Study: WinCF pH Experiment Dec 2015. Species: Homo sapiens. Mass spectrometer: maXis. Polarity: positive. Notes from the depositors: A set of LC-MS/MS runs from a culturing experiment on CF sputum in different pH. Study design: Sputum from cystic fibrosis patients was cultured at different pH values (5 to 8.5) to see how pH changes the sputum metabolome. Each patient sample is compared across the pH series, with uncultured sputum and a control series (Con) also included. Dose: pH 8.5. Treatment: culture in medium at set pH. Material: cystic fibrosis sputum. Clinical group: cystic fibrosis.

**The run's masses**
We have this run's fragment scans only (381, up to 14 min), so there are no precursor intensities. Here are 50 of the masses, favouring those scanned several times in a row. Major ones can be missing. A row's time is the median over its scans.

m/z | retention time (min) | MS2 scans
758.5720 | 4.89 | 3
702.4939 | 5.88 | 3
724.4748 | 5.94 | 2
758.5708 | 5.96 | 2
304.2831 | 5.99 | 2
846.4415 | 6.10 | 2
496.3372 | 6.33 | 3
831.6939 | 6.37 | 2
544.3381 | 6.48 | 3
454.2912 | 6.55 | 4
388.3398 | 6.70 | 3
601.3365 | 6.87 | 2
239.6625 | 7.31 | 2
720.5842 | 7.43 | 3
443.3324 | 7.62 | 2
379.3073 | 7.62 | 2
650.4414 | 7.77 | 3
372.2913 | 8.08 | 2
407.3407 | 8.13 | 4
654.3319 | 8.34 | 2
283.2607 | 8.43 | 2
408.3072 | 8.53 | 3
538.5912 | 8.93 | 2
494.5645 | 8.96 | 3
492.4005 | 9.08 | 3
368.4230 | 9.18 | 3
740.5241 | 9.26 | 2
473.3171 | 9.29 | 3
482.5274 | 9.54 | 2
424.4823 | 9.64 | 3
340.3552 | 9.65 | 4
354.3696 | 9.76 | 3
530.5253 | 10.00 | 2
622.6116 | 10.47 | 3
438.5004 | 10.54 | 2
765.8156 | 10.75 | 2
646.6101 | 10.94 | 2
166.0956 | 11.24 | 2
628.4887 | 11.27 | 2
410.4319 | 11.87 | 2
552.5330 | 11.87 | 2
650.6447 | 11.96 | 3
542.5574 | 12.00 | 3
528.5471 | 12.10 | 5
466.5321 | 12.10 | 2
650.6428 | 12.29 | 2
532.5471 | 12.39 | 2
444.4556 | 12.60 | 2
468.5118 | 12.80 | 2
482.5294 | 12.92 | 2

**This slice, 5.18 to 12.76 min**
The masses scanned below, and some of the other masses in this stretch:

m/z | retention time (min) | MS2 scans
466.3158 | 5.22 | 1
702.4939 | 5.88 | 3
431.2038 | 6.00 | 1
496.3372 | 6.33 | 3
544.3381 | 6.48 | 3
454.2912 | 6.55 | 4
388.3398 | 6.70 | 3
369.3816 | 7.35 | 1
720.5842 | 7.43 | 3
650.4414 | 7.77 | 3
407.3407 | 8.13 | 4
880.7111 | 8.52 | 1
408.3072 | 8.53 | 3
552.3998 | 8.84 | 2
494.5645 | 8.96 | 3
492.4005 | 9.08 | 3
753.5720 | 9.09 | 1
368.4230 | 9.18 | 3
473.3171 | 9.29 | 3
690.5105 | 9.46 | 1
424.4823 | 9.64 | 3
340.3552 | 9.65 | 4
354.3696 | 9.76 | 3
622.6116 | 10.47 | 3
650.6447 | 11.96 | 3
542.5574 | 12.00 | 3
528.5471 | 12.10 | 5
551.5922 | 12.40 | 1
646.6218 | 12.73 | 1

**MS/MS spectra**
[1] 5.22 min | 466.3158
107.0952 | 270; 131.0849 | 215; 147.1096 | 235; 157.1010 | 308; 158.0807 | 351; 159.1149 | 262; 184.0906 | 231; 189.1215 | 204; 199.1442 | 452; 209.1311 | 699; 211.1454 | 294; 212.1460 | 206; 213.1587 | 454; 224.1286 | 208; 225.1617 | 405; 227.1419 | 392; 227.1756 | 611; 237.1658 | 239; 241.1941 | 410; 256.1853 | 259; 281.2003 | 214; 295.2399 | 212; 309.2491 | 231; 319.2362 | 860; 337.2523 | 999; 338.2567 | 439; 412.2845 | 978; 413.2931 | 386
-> Composition C26H44NO6+; not identified further. Estimated probability 1.00. Class: Steroids and steroid derivatives.
Fragment ions:
  413.2931 = C26H39NO3+•
  412.2845 = C26H38NO3+
  337.2523 = C24H33O+
  241.1941 = C18H25+
  227.1419 = C16H19O+
  225.1617 = C17H21+
  224.1286 = C12H18NO3+
  209.1311 = C16H17+
  158.0807 = C7H12NO3+
  157.1010 = C12H13+
  131.0849 = C10H11+

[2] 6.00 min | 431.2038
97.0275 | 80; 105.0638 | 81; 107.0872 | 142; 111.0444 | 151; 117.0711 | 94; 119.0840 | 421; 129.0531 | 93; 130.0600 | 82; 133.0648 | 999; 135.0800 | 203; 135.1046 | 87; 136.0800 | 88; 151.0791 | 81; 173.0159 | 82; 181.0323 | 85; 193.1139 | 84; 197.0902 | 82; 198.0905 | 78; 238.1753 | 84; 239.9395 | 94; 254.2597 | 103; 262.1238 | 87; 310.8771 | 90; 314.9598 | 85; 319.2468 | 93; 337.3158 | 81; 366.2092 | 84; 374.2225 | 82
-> Composition C24H31O7+; not identified further. Estimated probability 0.92.
Fragment ions:
  181.0323 = C5H9O7+
  135.0800 = C9H11O+
  133.0648 = C9H9O+
  129.0531 = C6H9O3+
  119.0840 = C9H11+
  111.0444 = C6H7O2+
  97.0275 = C5H5O2+

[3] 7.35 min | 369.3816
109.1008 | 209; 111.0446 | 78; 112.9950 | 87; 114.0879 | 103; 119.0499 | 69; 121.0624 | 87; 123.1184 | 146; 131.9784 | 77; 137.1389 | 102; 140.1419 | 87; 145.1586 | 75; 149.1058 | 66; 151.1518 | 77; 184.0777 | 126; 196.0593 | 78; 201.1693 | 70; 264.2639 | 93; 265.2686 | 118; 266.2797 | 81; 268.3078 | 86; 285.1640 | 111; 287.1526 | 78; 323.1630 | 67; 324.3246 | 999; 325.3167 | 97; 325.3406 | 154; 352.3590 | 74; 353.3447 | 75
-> Composition C23H49N2O+; not identified further. Estimated probability 0.94.
Structure candidates for C23H48N2O [M+H]+, most likely first:
  Stearamidopropyl dimethylamine, CCCCCCCCCCCCCCCCCC(=O)NCCCN(C)C 0.46
  N-[3-(dimethylamino)propyl]-16-methylheptadecanamide, CC(C)CCCCCCCCCCCCCCC(=O)NCCCN(C)C 0.13
  other 0.41
Fragment ions:
  324.3246 = C21H42NO+
  145.1586 = C9H21O+
  140.1419 = C9H18N+
  109.1008 = C8H13+

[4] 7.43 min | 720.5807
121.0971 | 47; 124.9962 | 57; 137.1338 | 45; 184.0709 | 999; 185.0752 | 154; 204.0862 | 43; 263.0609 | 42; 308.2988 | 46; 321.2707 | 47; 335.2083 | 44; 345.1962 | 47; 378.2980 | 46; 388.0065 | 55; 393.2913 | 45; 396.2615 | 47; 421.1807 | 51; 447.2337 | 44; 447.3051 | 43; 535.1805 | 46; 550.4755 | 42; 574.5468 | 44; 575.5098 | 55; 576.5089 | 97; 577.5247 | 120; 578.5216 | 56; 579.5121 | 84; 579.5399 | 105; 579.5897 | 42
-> Composition C40H83NO7P+; not identified further. A better scan would help confirm this.

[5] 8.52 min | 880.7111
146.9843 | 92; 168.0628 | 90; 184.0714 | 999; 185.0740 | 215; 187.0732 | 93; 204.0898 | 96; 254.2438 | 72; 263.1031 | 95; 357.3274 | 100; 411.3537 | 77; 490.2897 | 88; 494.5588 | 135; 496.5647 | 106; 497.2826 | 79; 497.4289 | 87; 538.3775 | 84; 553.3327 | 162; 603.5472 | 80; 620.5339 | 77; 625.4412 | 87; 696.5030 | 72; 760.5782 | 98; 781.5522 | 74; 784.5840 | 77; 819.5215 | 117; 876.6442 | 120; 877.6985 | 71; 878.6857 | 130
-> Probably PC O-44:4, C52H98NO7P, as [M+H]+. Estimated probability 0.75.
Fragment ions:
  620.5339 = C35H75NO5P+
  603.5472 = C36H76O4P+
  490.2897 = C24H45NO7P+
  263.1031 = C11H20O5P+
  187.0732 = C5H16O5P+
  146.9843 = C4H4O4P+

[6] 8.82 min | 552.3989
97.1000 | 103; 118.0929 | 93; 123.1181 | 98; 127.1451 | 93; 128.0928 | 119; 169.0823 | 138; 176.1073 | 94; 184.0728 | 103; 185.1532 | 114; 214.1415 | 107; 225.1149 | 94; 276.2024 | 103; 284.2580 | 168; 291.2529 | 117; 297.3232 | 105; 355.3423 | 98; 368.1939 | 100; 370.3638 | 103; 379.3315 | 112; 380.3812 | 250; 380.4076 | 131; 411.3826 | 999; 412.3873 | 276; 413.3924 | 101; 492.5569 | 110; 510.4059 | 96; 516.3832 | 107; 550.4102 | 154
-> Composition C28H59NO7P+; not identified further. Estimated probability 0.91. Class: Glycerophospholipids.
Fragment ions:
  411.3826 = C26H51O3+
  379.3315 = C21H48O3P+
  291.2529 = C16H35O4+
  284.2580 = C17H34NO2+
  214.1415 = C11H20NO3+
  185.1532 = C11H21O2+
  176.1073 = C11H14NO+
  97.1000 = C7H13+

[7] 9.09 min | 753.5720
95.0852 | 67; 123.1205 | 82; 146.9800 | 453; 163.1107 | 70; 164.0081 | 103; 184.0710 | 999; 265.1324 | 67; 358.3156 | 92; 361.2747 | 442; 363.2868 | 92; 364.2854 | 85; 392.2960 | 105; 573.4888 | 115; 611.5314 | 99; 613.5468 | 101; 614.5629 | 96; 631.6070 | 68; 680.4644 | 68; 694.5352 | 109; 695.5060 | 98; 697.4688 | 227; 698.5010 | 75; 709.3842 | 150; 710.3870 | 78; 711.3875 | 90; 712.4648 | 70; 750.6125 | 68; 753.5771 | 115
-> Tentatively the lipid PS O-33:0 (C39H78NO9P, [M+NH4]+). Estimated probability 0.58.
Fragment ions:
  753.5771 = C39H82N2O9P+ precursor
  694.5352 = C37H77NO8P+
  614.5629 = C37H77NO3P+
  613.5468 = C36H73N2O5+
  611.5314 = C36H71N2O5+
  392.2960 = C27H38NO+
  363.2868 = C23H39O3+
  163.1107 = C11H15O+
  146.9800 = C3HNO6+•
  95.0852 = C7H11+

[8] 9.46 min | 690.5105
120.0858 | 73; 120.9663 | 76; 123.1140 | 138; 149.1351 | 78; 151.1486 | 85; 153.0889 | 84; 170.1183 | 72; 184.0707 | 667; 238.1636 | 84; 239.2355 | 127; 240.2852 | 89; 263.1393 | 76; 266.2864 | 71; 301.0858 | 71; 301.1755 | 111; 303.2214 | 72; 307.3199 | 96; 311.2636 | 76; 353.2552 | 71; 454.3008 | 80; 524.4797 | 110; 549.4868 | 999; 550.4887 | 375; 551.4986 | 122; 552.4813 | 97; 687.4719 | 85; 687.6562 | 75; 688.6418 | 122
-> Fragments with one fitting formula: 151.1486 C11H19+. No confident formula. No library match.

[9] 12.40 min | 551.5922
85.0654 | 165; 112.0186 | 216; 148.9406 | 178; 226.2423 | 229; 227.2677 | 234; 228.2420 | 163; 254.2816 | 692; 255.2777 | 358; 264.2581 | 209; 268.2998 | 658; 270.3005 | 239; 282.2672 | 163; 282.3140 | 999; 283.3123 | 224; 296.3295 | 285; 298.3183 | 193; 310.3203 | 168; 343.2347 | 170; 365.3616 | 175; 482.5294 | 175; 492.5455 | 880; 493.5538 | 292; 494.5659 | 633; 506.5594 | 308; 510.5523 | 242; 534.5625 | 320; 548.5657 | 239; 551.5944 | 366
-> Fragments with one fitting formula: 85.0654 C5H9O+. Ranked ion formulas (unconfirmed): C35H75N4+, score 0.14. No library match.

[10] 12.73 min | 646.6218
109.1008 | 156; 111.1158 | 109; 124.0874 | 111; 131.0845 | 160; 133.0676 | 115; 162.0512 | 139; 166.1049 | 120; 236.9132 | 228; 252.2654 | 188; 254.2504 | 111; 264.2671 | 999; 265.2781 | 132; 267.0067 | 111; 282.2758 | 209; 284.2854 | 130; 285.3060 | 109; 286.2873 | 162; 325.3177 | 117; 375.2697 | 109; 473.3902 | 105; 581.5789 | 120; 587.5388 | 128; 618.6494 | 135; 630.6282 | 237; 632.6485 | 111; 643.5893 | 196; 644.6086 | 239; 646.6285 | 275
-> Fragments with one fitting formula: 131.0845 C10H11+, 111.1158 C8H15+, 109.1008 C8H13+. No confident formula. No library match.

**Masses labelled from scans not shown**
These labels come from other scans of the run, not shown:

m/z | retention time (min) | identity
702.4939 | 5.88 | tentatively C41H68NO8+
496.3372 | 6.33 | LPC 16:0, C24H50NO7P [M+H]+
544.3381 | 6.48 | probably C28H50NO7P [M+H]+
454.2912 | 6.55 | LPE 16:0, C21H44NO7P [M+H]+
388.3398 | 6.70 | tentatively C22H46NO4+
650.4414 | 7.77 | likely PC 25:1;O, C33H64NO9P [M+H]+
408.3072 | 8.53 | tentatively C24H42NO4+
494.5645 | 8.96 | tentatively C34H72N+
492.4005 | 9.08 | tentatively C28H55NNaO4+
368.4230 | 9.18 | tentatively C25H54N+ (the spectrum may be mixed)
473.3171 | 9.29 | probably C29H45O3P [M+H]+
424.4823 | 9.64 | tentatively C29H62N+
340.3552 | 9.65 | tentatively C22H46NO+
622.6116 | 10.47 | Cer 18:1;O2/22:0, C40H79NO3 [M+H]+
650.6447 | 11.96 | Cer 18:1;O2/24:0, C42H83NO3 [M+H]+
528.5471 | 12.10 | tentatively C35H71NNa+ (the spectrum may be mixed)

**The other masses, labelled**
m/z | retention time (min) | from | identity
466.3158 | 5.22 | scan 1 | C26H44NO6+
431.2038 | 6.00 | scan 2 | C24H31O7+
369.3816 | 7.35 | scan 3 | C23H49N2O+
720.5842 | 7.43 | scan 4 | probably C40H83NO7P+
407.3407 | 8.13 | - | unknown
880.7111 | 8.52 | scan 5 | likely PC O-44:4, C52H98NO7P [M+H]+
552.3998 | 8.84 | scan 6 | C28H59NO7P+
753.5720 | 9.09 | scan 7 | tentatively PS O-33:0, C39H78NO9P [M+NH4]+
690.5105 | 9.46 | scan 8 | unknown
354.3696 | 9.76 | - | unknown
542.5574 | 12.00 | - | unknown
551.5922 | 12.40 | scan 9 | unknown
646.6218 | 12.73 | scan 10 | unknown